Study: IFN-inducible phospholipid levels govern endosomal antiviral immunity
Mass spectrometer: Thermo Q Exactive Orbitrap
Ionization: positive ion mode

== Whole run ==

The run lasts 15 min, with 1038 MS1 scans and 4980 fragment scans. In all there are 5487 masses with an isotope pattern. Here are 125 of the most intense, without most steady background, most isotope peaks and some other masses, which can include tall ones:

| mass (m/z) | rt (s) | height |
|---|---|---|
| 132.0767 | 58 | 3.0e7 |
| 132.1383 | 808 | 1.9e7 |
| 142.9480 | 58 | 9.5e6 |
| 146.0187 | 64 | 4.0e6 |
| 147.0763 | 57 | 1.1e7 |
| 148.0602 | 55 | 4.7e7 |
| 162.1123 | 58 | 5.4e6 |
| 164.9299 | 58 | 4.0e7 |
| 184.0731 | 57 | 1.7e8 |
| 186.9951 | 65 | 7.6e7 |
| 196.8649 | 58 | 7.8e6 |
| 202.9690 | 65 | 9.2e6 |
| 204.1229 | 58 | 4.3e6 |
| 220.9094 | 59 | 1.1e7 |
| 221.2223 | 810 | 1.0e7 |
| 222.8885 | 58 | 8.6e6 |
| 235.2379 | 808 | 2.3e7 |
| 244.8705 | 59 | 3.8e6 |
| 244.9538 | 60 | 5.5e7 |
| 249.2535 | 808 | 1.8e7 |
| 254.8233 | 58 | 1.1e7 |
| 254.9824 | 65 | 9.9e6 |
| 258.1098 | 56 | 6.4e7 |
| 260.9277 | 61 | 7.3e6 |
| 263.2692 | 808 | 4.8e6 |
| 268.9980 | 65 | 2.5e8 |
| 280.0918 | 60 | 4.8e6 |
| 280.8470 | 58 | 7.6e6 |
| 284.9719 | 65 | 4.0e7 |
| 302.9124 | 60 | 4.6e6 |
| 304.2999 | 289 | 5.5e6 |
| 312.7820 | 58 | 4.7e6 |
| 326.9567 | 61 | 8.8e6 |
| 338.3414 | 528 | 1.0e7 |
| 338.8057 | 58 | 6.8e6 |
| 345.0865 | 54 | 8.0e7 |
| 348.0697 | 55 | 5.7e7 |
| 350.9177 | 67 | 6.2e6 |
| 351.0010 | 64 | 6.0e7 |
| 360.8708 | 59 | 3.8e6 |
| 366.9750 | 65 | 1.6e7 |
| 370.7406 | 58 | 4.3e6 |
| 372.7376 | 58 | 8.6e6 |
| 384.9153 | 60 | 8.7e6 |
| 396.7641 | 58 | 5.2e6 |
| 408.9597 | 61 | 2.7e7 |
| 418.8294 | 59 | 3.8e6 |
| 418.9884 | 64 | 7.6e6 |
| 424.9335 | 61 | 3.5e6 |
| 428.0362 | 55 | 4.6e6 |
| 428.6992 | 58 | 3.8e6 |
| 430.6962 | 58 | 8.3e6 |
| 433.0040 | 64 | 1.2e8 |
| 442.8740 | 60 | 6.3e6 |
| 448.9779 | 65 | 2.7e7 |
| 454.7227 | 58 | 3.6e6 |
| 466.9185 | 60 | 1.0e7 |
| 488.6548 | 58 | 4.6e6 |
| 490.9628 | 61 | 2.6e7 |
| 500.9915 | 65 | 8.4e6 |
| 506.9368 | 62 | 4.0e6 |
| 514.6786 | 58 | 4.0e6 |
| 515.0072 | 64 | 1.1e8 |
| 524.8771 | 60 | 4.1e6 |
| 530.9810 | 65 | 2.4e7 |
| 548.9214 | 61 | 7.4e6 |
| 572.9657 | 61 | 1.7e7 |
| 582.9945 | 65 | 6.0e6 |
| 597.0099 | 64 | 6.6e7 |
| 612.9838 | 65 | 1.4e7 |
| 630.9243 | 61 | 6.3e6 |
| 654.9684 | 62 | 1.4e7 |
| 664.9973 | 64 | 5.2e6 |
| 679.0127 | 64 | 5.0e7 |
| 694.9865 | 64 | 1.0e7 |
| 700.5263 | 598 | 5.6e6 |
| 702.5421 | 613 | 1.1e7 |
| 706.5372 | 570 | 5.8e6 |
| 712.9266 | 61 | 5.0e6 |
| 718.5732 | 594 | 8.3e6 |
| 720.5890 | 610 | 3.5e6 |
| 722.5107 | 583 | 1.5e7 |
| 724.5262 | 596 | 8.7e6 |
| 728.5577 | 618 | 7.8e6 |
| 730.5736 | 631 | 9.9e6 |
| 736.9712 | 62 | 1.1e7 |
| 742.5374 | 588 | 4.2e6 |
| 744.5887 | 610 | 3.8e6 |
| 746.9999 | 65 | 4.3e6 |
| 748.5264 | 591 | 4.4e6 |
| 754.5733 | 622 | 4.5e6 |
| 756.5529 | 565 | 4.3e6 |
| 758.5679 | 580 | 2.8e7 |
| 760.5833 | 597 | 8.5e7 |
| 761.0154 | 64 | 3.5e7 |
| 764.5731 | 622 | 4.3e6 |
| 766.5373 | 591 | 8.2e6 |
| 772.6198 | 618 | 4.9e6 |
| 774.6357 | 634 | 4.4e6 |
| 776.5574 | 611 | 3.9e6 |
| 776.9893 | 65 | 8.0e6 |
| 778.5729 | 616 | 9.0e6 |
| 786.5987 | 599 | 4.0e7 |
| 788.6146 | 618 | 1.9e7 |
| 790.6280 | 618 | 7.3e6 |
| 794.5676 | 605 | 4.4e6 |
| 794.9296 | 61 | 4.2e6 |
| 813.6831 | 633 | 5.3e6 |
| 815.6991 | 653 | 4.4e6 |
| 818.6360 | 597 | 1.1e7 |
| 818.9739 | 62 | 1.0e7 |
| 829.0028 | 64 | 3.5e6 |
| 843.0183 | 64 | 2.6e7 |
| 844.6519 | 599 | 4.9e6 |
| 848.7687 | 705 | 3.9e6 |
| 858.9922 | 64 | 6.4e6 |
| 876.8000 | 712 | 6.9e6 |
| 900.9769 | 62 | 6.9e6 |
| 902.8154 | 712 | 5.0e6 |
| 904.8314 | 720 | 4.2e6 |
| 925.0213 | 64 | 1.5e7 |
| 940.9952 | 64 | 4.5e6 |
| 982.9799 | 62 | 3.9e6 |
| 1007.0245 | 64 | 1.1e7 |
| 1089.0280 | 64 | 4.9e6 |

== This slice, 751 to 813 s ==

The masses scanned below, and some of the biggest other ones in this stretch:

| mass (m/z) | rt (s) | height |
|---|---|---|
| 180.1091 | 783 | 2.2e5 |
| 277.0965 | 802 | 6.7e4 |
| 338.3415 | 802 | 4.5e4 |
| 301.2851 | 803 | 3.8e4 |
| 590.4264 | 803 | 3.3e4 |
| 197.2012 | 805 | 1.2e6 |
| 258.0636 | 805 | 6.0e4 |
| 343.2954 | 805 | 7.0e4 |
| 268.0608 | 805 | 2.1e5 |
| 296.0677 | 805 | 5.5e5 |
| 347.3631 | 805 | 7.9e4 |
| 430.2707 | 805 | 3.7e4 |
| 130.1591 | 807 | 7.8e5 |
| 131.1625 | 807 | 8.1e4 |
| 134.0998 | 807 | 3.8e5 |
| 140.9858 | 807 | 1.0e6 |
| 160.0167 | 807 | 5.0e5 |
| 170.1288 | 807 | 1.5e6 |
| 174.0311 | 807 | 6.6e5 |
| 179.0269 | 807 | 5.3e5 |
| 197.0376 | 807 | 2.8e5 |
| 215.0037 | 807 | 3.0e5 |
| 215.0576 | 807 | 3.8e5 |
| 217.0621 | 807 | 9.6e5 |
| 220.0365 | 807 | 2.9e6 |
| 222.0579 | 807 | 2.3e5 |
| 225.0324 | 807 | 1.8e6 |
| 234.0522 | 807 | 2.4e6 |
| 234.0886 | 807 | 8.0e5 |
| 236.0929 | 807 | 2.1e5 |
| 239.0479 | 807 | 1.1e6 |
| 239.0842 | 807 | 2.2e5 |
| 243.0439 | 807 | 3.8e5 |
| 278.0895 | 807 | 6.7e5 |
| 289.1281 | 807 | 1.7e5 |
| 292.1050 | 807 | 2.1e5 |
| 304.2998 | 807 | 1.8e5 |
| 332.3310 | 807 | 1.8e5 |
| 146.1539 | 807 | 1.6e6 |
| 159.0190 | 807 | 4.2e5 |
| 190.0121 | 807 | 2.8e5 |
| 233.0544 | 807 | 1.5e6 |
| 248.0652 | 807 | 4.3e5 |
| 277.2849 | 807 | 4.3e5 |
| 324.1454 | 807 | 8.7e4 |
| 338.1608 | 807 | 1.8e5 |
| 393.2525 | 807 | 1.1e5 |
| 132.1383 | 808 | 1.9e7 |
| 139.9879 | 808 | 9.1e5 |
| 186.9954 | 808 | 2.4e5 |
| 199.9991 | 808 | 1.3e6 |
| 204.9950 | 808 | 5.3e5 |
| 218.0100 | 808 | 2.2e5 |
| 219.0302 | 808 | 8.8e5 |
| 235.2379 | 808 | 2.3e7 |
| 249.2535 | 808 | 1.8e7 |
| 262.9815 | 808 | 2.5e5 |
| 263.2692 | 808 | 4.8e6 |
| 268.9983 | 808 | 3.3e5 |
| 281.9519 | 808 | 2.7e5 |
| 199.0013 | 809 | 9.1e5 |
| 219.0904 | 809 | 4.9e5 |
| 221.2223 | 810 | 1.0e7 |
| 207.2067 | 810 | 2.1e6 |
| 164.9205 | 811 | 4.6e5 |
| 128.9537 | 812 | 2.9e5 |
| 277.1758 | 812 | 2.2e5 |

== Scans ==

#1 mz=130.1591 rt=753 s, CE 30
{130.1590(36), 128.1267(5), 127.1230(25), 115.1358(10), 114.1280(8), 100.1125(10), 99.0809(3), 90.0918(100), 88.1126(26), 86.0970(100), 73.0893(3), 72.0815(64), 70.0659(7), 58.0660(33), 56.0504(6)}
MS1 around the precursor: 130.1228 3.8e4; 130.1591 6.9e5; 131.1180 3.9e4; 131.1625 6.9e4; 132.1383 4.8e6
Fragments: 88.1126 C5H14N+, 86.0970 C5H12N+, 72.0815 C4H10N+, 58.0660 C3H8N+. The ion is C8H20N+. Estimated probability 0.95.
Candidates for C8H20N [M]+, with the chance of each:
  diethyl-methyl-propylazanium, CCC[N+](C)(CC)CC, p=6%
  Tetraethylammonium, CC[N+](CC)(CC)CC, p=4%
  something else, p=90%

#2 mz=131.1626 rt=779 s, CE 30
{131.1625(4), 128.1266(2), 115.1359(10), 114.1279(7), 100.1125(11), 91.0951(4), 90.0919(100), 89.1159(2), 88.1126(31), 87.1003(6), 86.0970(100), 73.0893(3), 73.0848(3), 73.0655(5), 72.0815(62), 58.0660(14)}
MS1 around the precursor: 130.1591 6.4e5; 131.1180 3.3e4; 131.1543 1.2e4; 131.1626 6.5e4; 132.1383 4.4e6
The ion is C8H20N+. The selected precursor is its M+1 isotope peak. Estimated probability 0.92.

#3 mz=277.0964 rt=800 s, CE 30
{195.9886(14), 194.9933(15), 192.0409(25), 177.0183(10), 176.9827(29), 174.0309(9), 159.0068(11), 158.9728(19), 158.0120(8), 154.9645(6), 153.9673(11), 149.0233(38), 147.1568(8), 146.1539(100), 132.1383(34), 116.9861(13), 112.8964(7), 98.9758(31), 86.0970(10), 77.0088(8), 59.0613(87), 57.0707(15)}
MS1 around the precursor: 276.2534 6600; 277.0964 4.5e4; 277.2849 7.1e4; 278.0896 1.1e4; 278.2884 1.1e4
Low-mass fragments fit 86.0970 C5H12N+. The spectrum may be mixed.

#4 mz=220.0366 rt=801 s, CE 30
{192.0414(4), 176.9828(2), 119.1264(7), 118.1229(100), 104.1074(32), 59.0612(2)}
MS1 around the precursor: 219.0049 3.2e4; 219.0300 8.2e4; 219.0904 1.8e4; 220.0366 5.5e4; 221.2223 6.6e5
Unassigned.

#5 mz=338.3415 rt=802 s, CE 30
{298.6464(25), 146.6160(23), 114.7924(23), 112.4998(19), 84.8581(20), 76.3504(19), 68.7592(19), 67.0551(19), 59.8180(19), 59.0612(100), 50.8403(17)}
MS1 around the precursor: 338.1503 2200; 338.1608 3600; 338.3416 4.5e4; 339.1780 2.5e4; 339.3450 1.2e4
The ion is C22H44NO+. This scan alone may not settle the call. Some main peaks are unassigned, so the spectrum may be mixed.

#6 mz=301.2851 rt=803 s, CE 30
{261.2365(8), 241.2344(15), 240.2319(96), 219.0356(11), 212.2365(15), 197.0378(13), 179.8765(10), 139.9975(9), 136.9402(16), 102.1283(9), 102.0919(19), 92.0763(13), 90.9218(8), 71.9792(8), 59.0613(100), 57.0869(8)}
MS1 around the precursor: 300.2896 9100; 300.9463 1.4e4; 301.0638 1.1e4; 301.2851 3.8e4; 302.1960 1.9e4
Low-mass fragments fit 102.1283 C6H16N+, 102.0919 C5H12NO+.

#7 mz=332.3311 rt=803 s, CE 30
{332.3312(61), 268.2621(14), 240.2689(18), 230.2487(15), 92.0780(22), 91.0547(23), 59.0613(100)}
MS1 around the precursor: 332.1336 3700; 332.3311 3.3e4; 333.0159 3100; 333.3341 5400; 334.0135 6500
The ion is C23H42N+. Some main peaks are unassigned, so the spectrum may be mixed.

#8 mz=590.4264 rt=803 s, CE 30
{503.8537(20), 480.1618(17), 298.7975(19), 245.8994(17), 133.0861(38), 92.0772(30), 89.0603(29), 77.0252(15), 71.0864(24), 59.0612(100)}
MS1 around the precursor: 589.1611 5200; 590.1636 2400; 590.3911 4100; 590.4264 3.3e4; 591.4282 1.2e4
Tentative composition C31H60NO9+. This scan alone may not settle the call. Some main peaks are unassigned, so the spectrum may be mixed.

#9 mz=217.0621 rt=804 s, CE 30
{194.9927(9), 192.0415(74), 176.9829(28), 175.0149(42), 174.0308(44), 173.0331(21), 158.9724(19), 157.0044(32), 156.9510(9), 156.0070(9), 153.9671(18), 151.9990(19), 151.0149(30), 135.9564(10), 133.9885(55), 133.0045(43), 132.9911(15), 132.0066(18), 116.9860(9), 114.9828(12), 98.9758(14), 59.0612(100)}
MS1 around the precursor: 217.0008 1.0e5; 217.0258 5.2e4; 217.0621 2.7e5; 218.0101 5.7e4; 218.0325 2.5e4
Precursor loses C3H6 to 175.0149.

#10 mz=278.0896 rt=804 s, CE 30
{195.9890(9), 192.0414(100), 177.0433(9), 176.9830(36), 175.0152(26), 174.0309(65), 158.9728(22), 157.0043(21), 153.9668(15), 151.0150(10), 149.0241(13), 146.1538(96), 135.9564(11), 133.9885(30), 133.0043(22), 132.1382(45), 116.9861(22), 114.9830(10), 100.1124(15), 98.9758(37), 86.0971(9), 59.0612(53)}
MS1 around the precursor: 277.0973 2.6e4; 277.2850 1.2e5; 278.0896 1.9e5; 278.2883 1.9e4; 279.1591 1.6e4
Low-mass fragments fit 100.1124 C6H14N+, 86.0971 C5H12N+.

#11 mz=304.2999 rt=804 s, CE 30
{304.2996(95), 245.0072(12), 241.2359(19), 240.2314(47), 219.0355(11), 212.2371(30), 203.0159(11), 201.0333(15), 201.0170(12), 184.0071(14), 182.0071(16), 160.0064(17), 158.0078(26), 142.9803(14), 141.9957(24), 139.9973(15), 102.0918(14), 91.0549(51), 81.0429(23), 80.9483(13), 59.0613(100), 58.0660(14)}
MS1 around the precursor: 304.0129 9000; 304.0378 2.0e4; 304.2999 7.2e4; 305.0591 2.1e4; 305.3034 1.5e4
Tentative composition C21H38N+. This scan alone may not settle the call. Some main peaks are unassigned, so the spectrum may be mixed.

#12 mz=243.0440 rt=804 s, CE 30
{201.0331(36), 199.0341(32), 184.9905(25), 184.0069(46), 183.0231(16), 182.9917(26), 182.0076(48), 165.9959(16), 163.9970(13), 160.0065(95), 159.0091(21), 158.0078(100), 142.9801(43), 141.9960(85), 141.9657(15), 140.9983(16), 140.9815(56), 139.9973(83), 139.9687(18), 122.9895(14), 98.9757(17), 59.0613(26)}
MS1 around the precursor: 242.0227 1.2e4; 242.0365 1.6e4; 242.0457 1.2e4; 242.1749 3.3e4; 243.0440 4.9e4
No confident match or formula. The spectrum may be mixed.

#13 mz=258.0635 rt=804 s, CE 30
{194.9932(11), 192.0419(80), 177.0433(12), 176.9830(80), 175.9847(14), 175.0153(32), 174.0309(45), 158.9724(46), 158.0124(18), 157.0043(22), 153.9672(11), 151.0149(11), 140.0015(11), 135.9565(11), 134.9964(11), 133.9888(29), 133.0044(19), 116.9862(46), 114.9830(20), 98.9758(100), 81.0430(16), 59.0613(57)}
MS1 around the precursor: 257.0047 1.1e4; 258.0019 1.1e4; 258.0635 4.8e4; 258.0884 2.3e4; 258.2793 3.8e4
Probably not a sample metabolite as such: calcium adduct ion, CaC7H14N4O4+. Estimated probability 0.51. The spectrum may be mixed.

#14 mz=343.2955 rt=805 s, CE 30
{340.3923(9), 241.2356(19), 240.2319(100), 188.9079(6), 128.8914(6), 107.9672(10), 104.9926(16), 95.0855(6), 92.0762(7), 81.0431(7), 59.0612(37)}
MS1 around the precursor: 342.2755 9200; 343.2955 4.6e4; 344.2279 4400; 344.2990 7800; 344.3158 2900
Fragment formulas: 95.0855 C7H11+, 59.0612 C2H7N2+. The ion is C19H39N2O3+.

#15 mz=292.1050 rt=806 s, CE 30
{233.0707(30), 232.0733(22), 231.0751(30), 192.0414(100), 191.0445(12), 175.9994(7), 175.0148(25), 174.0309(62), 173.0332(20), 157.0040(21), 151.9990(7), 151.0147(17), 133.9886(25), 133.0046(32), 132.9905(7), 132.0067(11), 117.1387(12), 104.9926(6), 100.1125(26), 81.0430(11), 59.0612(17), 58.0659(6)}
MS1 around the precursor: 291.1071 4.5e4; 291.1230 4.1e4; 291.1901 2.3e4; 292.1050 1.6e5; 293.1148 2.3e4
Low-mass fragments fit 117.1387 C6H17N2+, 100.1125 C6H14N+.

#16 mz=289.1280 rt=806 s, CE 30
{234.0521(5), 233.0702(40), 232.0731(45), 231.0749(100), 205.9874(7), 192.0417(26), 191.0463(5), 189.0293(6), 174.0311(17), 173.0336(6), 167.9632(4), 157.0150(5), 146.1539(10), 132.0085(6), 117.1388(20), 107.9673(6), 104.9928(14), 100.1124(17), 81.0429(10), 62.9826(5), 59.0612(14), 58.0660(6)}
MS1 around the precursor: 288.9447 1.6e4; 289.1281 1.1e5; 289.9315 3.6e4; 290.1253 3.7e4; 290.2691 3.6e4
Low-mass fragments fit 100.1124 C6H14N+.

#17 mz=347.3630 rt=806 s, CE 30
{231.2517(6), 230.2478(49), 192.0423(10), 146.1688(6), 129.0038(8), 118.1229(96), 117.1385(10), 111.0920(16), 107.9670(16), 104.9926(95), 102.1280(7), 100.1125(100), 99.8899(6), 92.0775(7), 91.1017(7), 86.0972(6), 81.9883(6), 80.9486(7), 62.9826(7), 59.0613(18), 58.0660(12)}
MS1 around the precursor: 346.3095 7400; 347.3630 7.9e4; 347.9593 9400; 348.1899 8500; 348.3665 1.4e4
Low-mass fragments fit 118.1229 C6H16NO+, 111.0920 C6H11N2+, 102.1280 C6H16N+, 100.1125 C6H14N+, 86.0972 C5H12N+.

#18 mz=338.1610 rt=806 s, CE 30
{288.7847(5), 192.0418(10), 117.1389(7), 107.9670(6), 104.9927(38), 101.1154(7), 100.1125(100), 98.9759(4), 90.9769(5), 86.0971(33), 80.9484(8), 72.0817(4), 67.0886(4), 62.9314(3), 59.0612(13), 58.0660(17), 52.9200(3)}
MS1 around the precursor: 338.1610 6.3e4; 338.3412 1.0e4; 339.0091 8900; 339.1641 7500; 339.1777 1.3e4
Low-mass fragments fit 117.1389 C6H17N2+, 100.1125 C6H14N+, 86.0971 C5H12N+.

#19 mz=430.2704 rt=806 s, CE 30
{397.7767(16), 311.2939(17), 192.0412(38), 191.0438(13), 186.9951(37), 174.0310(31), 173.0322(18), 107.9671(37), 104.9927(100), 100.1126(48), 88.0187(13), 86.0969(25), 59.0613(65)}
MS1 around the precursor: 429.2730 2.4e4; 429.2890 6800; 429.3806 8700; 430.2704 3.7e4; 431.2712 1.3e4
Low-mass fragments fit 100.1126 C6H14N+, 86.0969 C5H12N+.

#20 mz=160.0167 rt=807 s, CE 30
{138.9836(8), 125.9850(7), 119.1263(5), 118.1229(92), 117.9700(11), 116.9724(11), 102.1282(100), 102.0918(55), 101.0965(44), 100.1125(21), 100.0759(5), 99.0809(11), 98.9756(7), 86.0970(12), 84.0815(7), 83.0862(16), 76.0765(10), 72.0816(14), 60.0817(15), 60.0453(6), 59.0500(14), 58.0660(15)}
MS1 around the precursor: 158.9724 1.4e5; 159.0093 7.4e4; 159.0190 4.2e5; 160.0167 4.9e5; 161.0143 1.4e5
Precursor loses C3H6 to 117.9700.

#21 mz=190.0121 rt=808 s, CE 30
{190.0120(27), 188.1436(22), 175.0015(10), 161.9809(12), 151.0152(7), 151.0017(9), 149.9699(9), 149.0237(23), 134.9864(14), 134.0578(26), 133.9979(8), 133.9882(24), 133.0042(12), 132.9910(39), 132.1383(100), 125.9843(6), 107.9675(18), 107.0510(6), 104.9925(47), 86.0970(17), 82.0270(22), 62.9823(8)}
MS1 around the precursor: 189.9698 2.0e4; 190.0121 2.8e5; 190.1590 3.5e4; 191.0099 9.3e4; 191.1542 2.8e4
Precursor loses C2H4 to 161.9809.

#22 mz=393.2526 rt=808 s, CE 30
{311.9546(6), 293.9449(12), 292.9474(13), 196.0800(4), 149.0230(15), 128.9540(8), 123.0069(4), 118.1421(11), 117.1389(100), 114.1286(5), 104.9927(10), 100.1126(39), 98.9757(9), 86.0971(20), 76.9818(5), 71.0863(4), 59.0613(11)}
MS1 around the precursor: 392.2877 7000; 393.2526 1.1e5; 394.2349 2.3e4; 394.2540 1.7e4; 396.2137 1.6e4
Low-mass fragments fit 117.1389 C6H17N2+, 100.1126 C6H14N+, 86.0971 C5H12N+. Ranked ion formulas (unconfirmed): C25H33N2O2+, score 0.17.

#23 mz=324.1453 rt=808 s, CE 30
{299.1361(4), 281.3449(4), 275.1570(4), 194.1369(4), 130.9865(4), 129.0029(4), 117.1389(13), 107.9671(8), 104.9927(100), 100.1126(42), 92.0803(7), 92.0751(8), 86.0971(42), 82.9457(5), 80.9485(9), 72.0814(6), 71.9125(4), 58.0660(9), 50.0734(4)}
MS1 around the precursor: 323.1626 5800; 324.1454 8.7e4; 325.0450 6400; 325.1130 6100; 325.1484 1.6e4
Low-mass fragments fit 117.1389 C6H17N2+, 100.1126 C6H14N+, 86.0971 C5H12N+, 72.0814 C4H10N+.

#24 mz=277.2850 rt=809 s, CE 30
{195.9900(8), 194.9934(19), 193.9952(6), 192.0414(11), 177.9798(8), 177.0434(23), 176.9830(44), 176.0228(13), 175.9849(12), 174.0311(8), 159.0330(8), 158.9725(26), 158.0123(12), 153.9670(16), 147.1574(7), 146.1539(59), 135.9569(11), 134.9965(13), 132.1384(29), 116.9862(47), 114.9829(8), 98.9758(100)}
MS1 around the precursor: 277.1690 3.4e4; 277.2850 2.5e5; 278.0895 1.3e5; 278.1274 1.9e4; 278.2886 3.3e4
Low-mass fragments fit 146.1539 C8H20NO+, 132.1384 C7H18NO+.

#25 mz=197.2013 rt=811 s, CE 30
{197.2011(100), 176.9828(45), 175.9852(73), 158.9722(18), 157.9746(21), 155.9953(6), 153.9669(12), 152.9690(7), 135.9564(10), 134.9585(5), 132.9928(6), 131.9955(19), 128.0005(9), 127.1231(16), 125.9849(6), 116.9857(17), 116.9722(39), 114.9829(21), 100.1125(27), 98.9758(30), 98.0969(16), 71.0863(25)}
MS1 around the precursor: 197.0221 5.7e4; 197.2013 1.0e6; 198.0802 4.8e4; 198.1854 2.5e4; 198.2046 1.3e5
The ion is C12H25N2+. This scan alone may not settle the call. Some main peaks are unassigned, so the spectrum may be mixed.

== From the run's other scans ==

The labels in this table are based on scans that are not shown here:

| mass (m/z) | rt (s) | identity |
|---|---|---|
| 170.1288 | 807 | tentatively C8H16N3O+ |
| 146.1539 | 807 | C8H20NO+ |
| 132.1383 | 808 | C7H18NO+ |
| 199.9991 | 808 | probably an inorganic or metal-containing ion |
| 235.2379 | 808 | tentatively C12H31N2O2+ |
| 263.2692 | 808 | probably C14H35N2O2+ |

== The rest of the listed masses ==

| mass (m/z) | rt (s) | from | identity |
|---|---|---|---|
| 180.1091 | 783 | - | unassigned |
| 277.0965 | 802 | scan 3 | unassigned |
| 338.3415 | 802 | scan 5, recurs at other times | probably C22H44NO+ (the spectrum may be mixed) (perhaps background, or a peak's tail) |
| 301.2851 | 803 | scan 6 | unassigned |
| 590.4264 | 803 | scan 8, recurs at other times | tentatively C31H60NO9+ (the spectrum may be mixed) (perhaps background, or a peak's tail) |
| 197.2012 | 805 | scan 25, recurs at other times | probably C12H25N2+ (the spectrum may be mixed) (perhaps background, or a peak's tail) |
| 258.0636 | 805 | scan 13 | probably a calcium adduct ion |
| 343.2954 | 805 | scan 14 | probably C19H39N2O3+ |
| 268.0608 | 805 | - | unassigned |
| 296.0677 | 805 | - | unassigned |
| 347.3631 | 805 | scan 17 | unassigned |
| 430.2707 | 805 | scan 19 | unassigned |
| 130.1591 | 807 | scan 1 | C8H20N+ |
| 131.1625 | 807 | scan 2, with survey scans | probably an isotope peak of 130.1591 |
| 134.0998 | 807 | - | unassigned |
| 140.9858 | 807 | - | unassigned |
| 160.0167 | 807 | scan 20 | unassigned |
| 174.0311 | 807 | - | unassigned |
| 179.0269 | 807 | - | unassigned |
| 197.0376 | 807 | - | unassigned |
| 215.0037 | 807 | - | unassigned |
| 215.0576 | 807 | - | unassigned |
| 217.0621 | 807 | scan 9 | unassigned |
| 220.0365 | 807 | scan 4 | unassigned |
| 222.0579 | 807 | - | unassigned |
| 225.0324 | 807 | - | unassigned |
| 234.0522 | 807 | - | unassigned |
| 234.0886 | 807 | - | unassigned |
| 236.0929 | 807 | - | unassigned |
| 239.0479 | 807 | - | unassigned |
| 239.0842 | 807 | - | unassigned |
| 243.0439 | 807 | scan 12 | unassigned |
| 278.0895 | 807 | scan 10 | unassigned |
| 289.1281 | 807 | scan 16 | unassigned |
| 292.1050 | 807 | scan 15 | unassigned |
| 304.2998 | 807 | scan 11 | tentatively C21H38N+ (the spectrum may be mixed) |
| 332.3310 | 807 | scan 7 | probably C23H42N+ (the spectrum may be mixed) |
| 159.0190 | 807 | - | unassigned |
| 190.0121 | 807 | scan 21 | unassigned |
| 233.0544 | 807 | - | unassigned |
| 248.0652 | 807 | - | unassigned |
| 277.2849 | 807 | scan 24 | unassigned |
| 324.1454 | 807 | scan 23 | unassigned |
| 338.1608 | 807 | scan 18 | unassigned |
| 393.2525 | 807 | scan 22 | unassigned |
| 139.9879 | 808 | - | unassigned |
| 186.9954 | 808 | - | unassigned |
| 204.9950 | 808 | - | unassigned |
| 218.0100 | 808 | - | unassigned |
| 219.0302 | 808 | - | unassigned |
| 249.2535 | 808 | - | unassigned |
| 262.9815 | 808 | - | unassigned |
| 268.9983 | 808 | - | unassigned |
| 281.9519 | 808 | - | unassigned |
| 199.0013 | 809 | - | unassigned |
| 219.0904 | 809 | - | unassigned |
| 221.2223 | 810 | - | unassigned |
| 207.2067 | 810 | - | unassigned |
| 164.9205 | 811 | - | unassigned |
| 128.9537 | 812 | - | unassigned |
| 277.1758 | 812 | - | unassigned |